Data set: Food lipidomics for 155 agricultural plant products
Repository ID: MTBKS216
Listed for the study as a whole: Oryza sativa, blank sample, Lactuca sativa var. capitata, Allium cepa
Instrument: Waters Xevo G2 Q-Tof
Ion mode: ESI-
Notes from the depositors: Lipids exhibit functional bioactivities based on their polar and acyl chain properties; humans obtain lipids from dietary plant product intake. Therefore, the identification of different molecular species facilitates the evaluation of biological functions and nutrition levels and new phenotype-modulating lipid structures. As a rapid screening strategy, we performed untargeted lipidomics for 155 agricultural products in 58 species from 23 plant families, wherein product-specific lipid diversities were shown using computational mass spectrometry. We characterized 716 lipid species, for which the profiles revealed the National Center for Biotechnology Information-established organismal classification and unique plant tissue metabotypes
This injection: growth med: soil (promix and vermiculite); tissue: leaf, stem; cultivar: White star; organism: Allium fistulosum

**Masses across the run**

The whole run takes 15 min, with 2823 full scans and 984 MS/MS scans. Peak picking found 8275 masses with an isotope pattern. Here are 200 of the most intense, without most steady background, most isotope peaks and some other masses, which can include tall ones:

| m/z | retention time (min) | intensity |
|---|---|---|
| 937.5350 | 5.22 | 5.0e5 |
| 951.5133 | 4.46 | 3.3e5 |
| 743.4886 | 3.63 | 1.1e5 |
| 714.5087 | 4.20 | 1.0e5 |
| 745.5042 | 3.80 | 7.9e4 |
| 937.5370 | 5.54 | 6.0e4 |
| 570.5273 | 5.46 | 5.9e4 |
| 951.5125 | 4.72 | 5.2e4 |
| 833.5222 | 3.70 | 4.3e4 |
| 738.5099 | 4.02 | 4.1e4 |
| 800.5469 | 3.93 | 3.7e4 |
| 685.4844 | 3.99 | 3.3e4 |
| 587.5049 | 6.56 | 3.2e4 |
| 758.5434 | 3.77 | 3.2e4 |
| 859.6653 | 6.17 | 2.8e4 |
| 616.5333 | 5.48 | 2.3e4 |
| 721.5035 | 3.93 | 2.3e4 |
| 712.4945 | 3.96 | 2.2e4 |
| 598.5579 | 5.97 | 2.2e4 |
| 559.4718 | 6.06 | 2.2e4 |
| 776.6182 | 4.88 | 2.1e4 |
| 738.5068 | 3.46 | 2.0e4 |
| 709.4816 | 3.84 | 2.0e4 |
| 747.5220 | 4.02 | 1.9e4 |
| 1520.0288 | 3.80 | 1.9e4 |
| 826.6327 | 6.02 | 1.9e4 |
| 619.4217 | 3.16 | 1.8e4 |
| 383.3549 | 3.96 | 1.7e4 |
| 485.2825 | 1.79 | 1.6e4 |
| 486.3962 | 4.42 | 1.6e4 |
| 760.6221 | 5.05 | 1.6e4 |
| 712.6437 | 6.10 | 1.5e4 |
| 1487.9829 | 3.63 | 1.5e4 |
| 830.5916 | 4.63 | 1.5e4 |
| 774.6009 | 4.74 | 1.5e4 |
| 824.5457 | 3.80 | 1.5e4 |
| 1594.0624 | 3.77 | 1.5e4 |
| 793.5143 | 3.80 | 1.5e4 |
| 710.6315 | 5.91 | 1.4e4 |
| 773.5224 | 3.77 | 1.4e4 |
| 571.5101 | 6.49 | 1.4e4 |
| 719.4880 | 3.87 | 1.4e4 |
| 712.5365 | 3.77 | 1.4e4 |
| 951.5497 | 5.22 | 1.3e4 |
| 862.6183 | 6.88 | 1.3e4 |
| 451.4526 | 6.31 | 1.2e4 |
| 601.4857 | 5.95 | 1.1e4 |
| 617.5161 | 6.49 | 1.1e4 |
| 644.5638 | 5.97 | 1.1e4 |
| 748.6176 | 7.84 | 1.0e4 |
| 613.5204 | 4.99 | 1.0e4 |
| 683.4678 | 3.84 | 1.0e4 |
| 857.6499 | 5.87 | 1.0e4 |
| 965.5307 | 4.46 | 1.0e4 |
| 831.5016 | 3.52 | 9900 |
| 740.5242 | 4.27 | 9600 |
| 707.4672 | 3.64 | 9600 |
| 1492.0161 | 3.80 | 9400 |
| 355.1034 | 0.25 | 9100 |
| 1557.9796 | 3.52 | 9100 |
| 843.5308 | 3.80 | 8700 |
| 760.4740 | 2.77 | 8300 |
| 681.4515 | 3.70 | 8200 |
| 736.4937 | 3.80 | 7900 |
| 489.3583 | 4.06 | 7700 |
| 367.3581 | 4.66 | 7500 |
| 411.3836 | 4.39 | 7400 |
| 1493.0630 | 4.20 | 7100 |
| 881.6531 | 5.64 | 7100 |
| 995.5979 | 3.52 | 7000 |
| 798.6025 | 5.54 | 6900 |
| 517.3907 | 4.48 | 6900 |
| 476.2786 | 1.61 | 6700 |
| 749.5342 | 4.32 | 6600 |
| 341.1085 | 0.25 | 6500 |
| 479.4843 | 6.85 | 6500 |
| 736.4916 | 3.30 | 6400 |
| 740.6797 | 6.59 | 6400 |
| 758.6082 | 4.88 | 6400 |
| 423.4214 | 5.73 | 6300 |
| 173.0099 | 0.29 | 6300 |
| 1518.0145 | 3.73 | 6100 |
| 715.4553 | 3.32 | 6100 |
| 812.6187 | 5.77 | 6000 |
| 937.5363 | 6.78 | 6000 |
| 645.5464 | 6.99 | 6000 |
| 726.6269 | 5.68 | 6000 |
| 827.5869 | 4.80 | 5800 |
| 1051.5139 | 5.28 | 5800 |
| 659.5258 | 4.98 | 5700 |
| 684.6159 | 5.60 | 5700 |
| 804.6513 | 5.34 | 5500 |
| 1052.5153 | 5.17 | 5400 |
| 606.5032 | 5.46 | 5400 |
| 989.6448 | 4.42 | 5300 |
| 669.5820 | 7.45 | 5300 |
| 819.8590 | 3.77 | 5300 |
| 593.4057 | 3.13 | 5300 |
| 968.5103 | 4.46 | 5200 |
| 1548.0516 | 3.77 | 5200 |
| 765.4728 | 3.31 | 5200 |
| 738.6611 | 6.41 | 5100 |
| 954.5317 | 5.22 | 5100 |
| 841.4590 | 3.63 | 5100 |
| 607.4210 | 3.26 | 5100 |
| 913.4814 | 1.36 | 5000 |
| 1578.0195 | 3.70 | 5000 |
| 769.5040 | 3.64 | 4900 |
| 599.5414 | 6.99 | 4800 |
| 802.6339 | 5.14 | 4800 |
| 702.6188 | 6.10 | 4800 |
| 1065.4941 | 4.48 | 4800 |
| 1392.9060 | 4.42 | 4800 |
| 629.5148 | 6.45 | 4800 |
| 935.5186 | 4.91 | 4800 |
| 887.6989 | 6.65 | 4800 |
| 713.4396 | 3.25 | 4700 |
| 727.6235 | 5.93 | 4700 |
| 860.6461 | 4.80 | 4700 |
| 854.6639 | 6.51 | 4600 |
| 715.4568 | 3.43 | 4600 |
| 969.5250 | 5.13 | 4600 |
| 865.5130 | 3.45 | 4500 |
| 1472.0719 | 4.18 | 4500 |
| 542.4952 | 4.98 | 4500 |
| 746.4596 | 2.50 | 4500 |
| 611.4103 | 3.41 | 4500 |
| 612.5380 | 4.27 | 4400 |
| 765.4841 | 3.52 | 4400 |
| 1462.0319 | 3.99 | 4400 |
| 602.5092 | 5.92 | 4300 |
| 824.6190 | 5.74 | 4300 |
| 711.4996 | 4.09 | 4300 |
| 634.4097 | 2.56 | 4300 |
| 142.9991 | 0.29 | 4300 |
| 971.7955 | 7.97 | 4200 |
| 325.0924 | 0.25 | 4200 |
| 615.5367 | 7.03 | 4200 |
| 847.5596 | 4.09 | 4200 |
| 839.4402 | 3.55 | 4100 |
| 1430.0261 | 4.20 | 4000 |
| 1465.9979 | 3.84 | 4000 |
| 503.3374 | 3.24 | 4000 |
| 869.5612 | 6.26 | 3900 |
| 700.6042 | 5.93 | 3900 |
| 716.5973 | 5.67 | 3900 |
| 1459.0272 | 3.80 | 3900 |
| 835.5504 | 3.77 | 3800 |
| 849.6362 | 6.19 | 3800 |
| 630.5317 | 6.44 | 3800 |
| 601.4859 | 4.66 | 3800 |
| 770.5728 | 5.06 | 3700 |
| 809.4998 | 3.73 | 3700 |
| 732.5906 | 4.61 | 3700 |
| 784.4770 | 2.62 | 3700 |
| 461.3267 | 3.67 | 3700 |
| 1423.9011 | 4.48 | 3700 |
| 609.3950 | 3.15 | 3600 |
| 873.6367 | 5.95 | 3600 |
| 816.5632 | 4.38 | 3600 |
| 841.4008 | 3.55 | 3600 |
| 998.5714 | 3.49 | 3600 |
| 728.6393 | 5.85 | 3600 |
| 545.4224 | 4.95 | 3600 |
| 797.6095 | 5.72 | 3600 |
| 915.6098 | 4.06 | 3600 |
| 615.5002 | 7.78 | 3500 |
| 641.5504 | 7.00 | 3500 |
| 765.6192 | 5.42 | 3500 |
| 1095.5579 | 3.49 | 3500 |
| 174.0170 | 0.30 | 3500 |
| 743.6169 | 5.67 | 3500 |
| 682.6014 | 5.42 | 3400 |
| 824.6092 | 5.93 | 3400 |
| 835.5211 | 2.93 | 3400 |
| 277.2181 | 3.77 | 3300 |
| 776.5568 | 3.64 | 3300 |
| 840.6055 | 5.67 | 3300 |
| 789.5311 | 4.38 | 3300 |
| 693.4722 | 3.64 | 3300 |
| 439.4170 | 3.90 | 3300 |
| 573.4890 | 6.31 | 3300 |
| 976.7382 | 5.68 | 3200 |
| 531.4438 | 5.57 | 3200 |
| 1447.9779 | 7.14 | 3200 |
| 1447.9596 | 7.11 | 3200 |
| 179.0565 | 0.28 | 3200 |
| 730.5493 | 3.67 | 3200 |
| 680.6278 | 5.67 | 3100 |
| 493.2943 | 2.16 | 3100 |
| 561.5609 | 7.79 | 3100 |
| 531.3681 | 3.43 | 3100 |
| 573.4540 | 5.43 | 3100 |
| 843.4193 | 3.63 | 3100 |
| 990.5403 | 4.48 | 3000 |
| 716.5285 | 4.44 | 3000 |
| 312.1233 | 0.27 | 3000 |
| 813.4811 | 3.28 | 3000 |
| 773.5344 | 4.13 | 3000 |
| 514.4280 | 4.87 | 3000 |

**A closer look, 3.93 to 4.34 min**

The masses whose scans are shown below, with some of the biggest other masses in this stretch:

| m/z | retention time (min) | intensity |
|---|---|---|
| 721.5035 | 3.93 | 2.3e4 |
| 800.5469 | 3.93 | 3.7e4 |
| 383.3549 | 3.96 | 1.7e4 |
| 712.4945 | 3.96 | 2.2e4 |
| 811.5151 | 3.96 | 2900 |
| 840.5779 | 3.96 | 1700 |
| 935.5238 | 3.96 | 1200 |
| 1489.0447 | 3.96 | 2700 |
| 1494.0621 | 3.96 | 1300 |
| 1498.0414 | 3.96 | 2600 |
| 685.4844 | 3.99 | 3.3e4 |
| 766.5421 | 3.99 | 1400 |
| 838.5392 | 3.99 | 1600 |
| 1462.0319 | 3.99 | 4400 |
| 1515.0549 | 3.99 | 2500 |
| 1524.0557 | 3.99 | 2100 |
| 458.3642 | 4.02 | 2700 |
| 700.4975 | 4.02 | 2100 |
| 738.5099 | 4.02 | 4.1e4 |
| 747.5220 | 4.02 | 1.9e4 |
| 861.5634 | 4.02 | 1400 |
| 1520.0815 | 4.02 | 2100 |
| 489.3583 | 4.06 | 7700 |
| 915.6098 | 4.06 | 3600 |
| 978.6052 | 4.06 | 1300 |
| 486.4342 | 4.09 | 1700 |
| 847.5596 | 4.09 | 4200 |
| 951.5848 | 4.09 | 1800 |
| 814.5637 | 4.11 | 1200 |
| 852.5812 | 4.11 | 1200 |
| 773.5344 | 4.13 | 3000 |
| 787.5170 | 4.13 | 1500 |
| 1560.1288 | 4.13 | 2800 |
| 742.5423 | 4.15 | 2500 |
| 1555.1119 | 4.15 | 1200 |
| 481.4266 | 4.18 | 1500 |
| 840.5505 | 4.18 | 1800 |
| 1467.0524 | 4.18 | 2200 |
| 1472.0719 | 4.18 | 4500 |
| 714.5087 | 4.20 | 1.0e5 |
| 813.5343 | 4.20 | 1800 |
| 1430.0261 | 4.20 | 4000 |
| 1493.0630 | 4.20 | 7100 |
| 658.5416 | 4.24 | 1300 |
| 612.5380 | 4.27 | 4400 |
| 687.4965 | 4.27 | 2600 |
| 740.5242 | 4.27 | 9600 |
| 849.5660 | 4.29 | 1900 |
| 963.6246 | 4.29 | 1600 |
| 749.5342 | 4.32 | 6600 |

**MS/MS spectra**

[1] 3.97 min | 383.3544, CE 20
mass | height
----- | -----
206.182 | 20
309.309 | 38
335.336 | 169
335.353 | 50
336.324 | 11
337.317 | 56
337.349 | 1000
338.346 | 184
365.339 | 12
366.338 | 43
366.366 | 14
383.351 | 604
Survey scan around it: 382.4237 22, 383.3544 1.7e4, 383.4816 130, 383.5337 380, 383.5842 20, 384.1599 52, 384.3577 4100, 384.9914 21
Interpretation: Ion formula C24H47O3-; adduct and structure open. Estimated probability 0.98. Class: Fatty Acyls. This scan alone may not settle the call.
Peaks: 383.351 C24H47O3- (precursor); 337.349 C23H45O-

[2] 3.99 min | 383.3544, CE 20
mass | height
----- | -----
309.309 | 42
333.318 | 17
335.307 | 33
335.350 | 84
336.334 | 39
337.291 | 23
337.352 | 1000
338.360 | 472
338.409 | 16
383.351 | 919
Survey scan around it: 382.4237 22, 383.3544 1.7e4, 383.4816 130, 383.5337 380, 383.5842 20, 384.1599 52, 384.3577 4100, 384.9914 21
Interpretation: Ion formula C24H47O3-; adduct and structure open. This scan alone may not settle the call.

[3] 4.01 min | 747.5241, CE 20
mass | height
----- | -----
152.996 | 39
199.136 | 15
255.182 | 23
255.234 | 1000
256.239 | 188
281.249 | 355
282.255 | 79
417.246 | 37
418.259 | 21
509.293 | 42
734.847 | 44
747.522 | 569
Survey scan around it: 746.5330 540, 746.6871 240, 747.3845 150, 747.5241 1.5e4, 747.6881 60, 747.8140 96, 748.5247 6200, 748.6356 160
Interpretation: Ion formula probably C40H76O10P-.
Peaks: 747.522 C40H76O10P- (precursor); 281.249 C18H33O2-; 255.234 C16H31O2-

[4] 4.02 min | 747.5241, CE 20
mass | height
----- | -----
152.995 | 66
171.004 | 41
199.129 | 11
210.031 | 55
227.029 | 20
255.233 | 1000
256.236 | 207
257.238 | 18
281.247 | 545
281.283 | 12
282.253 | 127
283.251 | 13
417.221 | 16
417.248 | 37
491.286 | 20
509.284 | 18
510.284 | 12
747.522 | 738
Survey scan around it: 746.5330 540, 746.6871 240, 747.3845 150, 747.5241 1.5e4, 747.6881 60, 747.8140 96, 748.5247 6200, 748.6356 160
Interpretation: Ion formula probably C40H76O10P-.
Peaks: 747.522 C40H76O10P- (precursor); 281.247 C18H33O2-; 255.233 C16H31O2-; 152.995 C3H6O5P-

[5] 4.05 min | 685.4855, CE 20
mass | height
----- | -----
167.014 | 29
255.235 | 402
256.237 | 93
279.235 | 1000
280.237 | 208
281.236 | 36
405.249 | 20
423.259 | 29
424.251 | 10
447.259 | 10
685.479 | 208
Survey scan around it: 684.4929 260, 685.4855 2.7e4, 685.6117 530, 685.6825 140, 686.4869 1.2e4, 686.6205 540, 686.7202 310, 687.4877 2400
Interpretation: Likely formula C38H71O8P ([M-H]-, ion C38H70O8P-). Estimated probability 0.99. Class: Glycerophospholipids.
Ranked candidates for C38H71O8P [M-H]-: CCCCCC=CCC=CCCCCCCCC(=O)OCC(COP(=O)(O)OC)OC(=O)CCCCCCCCCCCCCCC (in silico): 0.13; CCCCCCC=CCCCCCCCC(=O)OCC(COP(=O)(O)OC)OC(=O)CCCCCCCC=CCCCCCCCC: 0.11; CCCCCCCC=CCCCCCCCC(=O)OCC(COP(=O)(O)OC)OC(=O)CCCCCCCC=CCCCCCCC: 0.04; other: 0.72
Peaks: 685.479 C38H70O8P- (precursor); 279.235 C18H31O2-; 255.235 C16H31O2-

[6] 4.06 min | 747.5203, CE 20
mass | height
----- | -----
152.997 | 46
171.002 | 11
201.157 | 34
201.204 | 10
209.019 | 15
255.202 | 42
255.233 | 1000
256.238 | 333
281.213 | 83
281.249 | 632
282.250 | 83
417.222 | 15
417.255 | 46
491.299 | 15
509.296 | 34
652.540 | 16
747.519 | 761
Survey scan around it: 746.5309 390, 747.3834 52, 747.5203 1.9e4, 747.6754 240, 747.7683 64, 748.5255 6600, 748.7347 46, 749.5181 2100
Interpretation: Fragments are those of a phosphatidylglycerol (or its isomer BMP). Mass fits PG 16:0_18:1, C40H77O10P, as [M-H]-. Double-bond positions are not determined.
Peaks: 747.519 C40H76O10P- (precursor); 281.249 C18H33O2-; 281.213 C17H29O3-; 255.233 C16H31O2-; 152.997 C3H6O5P-

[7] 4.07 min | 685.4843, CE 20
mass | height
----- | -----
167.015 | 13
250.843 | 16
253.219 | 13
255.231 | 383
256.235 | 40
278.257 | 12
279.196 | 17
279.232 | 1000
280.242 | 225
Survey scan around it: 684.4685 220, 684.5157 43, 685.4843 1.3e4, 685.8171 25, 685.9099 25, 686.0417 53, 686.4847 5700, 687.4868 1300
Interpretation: Likely formula C38H71O8P ([M-H]-, ion C38H70O8P-). Estimated probability 0.99. Class: Glycerophospholipids.
Ranked candidates for C38H71O8P [M-H]-: CCCCCC=CCC=CCCCCCCCC(=O)OCC(COP(=O)(O)OC)OC(=O)CCCCCCCCCCCCCCC (in silico): 0.13; CCCCCCC=CCCCCCCCC(=O)OCC(COP(=O)(O)OC)OC(=O)CCCCCCCC=CCCCCCCCC: 0.11; CCCCCCCC=CCCCCCCCC(=O)OCC(COP(=O)(O)OC)OC(=O)CCCCCCCC=CCCCCCCC: 0.04; other: 0.72
Peaks: 279.232 C18H31O2-; 255.231 C16H31O2-

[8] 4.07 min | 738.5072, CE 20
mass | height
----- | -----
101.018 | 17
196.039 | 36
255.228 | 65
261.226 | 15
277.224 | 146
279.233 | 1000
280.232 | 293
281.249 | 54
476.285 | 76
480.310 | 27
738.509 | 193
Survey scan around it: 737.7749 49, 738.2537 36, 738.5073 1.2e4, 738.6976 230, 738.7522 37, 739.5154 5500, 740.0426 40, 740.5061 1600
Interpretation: [M-H]- of PE 18:2_18:2, C41H74NO8P (rule-based lipid annotation).
Peaks: 738.509 C41H73NO8P- (precursor); 281.249 C18H33O2-; 279.233 C18H31O2-

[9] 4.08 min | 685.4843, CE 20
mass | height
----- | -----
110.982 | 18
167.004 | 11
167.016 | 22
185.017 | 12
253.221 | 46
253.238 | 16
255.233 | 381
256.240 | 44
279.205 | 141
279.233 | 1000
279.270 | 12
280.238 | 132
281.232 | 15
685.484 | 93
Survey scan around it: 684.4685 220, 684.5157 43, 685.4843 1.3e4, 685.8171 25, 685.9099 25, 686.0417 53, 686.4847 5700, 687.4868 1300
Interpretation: Likely formula C38H71O8P ([M-H]-, ion C38H70O8P-). Estimated probability 0.98. Class: Glycerophospholipids.
Ranked candidates for C38H71O8P [M-H]-: CCCCCC=CCC=CCCCCCCCC(=O)OCC(COP(=O)(O)OC)OC(=O)CCCCCCCCCCCCCCC (in silico): 0.13; CCCCCCC=CCCCCCCCC(=O)OCC(COP(=O)(O)OC)OC(=O)CCCCCCCC=CCCCCCCCC: 0.11; CCCCCCCC=CCCCCCCCC(=O)OCC(COP(=O)(O)OC)OC(=O)CCCCCCCC=CCCCCCCC: 0.04; other: 0.72
Peaks: 685.484 C38H70O8P- (precursor); 279.233 C18H31O2-; 255.233 C16H31O2-

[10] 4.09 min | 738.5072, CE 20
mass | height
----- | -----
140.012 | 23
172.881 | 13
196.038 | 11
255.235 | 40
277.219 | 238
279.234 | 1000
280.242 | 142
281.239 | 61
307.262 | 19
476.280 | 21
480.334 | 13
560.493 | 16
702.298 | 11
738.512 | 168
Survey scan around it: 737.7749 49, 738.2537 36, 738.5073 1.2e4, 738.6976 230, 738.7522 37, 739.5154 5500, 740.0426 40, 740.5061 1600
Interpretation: Fragments are those of a phosphatidylethanolamine. Mass fits PE 18:2_18:2, C41H74NO8P, as [M-H]-.
Peaks: 738.512 C41H73NO8P- (precursor); 279.234 C18H31O2-; 277.219 C18H29O2-

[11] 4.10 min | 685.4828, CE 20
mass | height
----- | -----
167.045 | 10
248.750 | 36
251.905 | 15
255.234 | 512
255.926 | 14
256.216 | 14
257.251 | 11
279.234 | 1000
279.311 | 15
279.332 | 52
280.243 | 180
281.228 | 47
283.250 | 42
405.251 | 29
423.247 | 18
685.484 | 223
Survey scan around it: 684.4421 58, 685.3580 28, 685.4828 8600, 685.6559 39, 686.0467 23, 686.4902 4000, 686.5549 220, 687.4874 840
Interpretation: Likely formula C38H71O8P ([M-H]-, ion C38H70O8P-). Estimated probability 0.97. Class: Glycerophospholipids.
Ranked candidates for C38H71O8P [M-H]-: CCCCCC=CCC=CCCCCCCCC(=O)OCC(COP(=O)(O)OC)OC(=O)CCCCCCCCCCCCCCC (in silico): 0.13; CCCCCCC=CCCCCCCCC(=O)OCC(COP(=O)(O)OC)OC(=O)CCCCCCCC=CCCCCCCCC: 0.11; CCCCCCCC=CCCCCCCCC(=O)OCC(COP(=O)(O)OC)OC(=O)CCCCCCCC=CCCCCCCC: 0.04; other: 0.72
Peaks: 685.484 C38H70O8P- (precursor); 281.228 C21H29-; 279.234 C18H31O2-; 255.234 C16H31O2-

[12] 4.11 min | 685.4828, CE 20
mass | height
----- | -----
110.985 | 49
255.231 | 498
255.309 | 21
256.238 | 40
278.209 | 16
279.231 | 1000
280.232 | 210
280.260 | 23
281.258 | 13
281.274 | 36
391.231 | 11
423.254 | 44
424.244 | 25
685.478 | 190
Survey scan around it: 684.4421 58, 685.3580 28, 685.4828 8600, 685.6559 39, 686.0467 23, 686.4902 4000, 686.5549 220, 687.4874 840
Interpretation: Likely formula C38H71O8P ([M-H]-, ion C38H70O8P-). Estimated probability 0.99. Class: Glycerophospholipids.
Ranked candidates for C38H71O8P [M-H]-: CCCCCC=CCC=CCCCCCCCC(=O)OCC(COP(=O)(O)OC)OC(=O)CCCCCCCCCCCCCCC (in silico): 0.13; CCCCCCC=CCCCCCCCC(=O)OCC(COP(=O)(O)OC)OC(=O)CCCCCCCC=CCCCCCCCC: 0.11; CCCCCCCC=CCCCCCCCC(=O)OCC(COP(=O)(O)OC)OC(=O)CCCCCCCC=CCCCCCCC: 0.04; other: 0.72
Peaks: 685.478 C38H70O8P- (precursor); 423.254 C20H40O7P-; 279.231 C18H31O2-; 255.231 C16H31O2-; 110.985 CH4O4P-

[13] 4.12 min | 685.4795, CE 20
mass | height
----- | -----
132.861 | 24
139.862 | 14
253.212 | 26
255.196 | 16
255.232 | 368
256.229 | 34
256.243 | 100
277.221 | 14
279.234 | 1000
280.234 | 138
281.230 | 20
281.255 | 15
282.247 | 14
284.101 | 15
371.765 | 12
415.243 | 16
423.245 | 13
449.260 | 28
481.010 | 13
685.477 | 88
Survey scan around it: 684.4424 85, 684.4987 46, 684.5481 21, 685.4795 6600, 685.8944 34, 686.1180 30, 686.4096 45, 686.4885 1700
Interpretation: Likely formula C38H71O8P ([M-H]-, ion C38H70O8P-). Estimated probability 0.98. Class: Glycerophospholipids.
Ranked candidates for C38H71O8P [M-H]-: CCCCCC=CCC=CCCCCCCCC(=O)OCC(COP(=O)(O)OC)OC(=O)CCCCCCCCCCCCCCC (in silico): 0.13; CCCCCCC=CCCCCCCCC(=O)OCC(COP(=O)(O)OC)OC(=O)CCCCCCCC=CCCCCCCCC: 0.11; CCCCCCCC=CCCCCCCCC(=O)OCC(COP(=O)(O)OC)OC(=O)CCCCCCCC=CCCCCCCC: 0.04; other: 0.72
Peaks: 685.477 C38H70O8P- (precursor); 279.234 C18H31O2-; 255.232 C16H31O2-

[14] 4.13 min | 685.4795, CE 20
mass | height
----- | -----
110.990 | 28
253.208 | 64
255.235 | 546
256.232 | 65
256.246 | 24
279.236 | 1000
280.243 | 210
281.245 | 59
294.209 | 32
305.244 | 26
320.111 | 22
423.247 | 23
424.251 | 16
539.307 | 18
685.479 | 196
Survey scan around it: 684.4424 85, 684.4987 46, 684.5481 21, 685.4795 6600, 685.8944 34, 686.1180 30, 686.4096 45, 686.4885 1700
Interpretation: Ion formula C38H70O8P-; adduct and structure open. This scan alone may not settle the call. Some main peaks are unassigned, so the spectrum may be mixed.

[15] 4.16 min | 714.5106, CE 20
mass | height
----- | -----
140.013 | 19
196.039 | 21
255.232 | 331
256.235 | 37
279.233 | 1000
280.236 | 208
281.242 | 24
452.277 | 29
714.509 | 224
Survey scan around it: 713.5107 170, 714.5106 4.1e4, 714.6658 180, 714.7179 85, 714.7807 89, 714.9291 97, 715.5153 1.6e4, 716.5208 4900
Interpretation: PE 16:0_18:2, C39H74NO8P, [M-H]-; phosphatidylethanolamine by its class-specific fragments. Chain lengths come from the fragments; sn-positions and double-bond positions are open.
Peaks: 714.509 C39H73NO8P- (precursor); 279.233 C18H31O2-; 255.232 C16H31O2-

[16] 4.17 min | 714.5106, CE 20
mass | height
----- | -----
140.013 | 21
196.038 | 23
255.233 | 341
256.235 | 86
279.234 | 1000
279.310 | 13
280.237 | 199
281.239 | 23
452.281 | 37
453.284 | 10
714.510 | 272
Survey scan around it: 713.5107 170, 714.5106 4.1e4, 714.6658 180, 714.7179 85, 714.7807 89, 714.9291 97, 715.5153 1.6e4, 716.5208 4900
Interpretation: Fragments are those of a phosphatidylethanolamine. Mass fits PE 16:0_18:2, C39H74NO8P, as [M-H]-.
Peaks: 714.510 C39H73NO8P- (precursor); 279.234 C18H31O2-; 255.233 C16H31O2-

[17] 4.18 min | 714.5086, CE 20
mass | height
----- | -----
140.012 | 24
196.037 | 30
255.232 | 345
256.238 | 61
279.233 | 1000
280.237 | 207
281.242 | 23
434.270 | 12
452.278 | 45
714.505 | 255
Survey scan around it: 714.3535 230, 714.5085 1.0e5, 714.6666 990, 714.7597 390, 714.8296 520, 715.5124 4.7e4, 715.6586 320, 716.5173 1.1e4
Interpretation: [M-H]- of PE 16:0_18:2, C39H74NO8P (rule-based lipid annotation).
Peaks: 714.505 C39H73NO8P- (precursor); 452.278 C21H43NO7P-; 279.233 C18H31O2-; 255.232 C16H31O2-

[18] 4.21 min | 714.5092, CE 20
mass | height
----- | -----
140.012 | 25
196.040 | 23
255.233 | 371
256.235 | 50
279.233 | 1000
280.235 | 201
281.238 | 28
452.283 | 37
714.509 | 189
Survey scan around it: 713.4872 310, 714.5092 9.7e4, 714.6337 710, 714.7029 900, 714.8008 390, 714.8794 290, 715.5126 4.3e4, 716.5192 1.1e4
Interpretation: Lipid: PE 16:0_18:2 (C39H74NO8P, [M-H]-).
Peaks: 714.509 C39H73NO8P- (precursor); 279.233 C18H31O2-; 255.233 C16H31O2-

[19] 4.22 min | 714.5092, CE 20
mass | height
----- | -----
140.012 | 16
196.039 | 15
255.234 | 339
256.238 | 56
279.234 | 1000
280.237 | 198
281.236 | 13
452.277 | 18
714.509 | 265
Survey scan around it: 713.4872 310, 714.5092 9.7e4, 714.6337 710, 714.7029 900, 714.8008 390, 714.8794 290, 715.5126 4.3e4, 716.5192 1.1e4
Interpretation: phosphatidylethanolamine; PE 16:0_18:2; C39H74NO8P; [M-H]-. Double-bond positions are not determined.
Peaks: 714.509 C39H73NO8P- (precursor); 279.234 C18H31O2-; 255.234 C16H31O2-

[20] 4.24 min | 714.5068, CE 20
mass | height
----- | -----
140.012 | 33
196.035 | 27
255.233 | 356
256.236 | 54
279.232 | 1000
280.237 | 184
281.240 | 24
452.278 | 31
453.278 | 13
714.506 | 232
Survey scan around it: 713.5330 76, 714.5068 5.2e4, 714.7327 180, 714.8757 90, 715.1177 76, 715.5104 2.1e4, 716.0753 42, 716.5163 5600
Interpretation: PE 16:0_18:2, C39H74NO8P, [M-H]-; phosphatidylethanolamine by its class-specific fragments. Double-bond positions are not determined.
Peaks: 714.506 C39H73NO8P- (precursor); 279.232 C18H31O2-; 255.233 C16H31O2-

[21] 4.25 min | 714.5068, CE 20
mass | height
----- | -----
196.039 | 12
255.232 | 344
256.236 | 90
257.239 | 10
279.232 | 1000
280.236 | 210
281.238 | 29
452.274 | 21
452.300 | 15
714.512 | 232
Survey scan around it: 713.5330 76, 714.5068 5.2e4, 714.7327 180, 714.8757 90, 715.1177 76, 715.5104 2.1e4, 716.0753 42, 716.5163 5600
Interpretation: Level 3: PE 16:0_18:2 | C39H74NO8P | [M-H]-. Chain lengths come from the fragments; sn-positions and double-bond positions are open.
Peaks: 714.512 C39H73NO8P- (precursor); 279.232 C18H31O2-; 255.232 C16H31O2-

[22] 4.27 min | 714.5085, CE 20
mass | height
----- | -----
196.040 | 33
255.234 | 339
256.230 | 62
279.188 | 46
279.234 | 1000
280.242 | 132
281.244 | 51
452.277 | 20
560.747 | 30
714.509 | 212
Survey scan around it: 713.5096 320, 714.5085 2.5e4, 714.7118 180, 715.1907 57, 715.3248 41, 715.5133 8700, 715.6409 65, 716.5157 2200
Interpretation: PE 16:0_18:2, C39H74NO8P, [M-H]-; phosphatidylethanolamine by its class-specific fragments.
Peaks: 714.509 C39H73NO8P- (precursor); 279.234 C18H31O2-; 255.234 C16H31O2-

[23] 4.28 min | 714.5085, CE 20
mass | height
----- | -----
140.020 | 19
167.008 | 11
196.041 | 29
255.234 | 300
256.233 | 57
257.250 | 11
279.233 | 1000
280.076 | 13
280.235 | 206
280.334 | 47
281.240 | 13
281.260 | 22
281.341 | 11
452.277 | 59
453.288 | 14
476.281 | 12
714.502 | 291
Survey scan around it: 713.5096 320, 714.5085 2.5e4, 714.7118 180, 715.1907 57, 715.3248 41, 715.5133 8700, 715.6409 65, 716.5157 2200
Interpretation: Ion formula C39H73NO8P-; adduct and structure open. Estimated probability 1.00. Class: Glycerophospholipids.
Peaks: 714.502 C39H73NO8P- (precursor); 452.277 C21H43NO7P-; 279.233 C18H31O2-; 255.234 C16H31O2-

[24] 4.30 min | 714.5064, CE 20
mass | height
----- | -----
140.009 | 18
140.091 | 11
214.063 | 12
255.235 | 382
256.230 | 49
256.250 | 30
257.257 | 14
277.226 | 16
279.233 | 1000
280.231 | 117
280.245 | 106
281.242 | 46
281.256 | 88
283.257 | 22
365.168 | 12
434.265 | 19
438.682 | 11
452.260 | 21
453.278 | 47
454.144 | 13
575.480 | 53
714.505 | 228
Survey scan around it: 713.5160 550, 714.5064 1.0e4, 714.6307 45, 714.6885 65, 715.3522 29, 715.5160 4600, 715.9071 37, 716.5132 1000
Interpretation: Likely formula C39H74NO8P ([M-H]-, ion C39H73NO8P-). Estimated probability 0.97. Class: Glycerophospholipids.
Peaks: 714.505 C39H73NO8P- (precursor); 575.480 C33H68O5P-; 453.278 C25H42O5P-; 279.233 C18H31O2-; 255.235 C16H31O2-

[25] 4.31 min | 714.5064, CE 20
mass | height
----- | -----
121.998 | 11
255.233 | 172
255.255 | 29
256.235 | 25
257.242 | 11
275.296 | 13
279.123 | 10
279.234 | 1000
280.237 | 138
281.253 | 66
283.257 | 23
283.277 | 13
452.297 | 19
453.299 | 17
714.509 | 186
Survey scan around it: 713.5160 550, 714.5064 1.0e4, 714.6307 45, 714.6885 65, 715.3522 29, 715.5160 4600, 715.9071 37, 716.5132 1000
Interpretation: Likely formula C39H74NO8P ([M-H]-, ion C39H73NO8P-). Estimated probability 0.98. Class: Glycerophospholipids.
Peaks: 714.509 C39H73NO8P- (precursor); 279.234 C18H31O2-; 255.233 C16H31O2-

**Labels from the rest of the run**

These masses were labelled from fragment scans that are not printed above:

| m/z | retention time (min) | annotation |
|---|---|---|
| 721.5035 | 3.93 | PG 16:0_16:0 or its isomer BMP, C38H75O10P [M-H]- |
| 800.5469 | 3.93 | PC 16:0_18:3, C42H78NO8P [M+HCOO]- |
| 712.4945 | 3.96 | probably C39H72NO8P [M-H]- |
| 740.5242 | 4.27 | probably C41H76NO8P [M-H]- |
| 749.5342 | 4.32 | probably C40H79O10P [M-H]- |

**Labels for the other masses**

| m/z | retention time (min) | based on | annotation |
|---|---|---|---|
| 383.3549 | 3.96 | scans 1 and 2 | probably C24H47O3- |
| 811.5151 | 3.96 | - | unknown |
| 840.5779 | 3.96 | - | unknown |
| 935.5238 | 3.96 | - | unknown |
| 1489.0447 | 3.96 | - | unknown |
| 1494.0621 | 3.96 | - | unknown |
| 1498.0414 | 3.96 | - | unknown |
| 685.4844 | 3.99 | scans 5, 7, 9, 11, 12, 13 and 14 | probably C38H71O8P [M-H]- |
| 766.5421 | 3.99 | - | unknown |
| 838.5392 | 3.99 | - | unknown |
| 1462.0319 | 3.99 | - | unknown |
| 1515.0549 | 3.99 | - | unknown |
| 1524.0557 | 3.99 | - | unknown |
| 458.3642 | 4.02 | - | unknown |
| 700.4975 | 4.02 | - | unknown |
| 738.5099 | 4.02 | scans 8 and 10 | PE 18:2_18:2, C41H74NO8P [M-H]- |
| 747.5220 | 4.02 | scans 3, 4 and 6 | PG 16:0_18:1 or its isomer BMP, C40H77O10P [M-H]- |
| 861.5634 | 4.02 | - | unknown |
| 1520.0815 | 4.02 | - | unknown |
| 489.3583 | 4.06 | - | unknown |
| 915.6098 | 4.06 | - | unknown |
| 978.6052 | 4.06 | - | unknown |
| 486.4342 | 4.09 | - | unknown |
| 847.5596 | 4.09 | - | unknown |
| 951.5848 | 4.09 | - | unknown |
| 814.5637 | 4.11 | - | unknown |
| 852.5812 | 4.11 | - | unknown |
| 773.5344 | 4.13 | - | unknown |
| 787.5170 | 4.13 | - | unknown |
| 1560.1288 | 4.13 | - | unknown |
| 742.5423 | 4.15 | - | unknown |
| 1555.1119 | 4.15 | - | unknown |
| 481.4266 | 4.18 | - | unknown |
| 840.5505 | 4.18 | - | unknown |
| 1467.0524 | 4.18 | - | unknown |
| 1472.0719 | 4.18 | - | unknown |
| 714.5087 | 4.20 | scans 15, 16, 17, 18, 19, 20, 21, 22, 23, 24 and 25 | PE 16:0_18:2, C39H74NO8P [M-H]- |
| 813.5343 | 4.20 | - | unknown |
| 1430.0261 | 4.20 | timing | probably [2M-H]- of the molecule that gives 714.5087 (PE 16:0_18:2) |
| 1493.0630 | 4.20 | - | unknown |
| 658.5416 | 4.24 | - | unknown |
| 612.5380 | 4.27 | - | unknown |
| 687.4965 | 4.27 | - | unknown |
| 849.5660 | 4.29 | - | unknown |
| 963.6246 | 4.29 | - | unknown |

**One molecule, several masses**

- At 4.20 min, 2 masses probably come from one molecule, PE 16:0_18:2 (C39H74NO8P): 714.5087 [M-H]- and 1430.0261 [2M-H]-.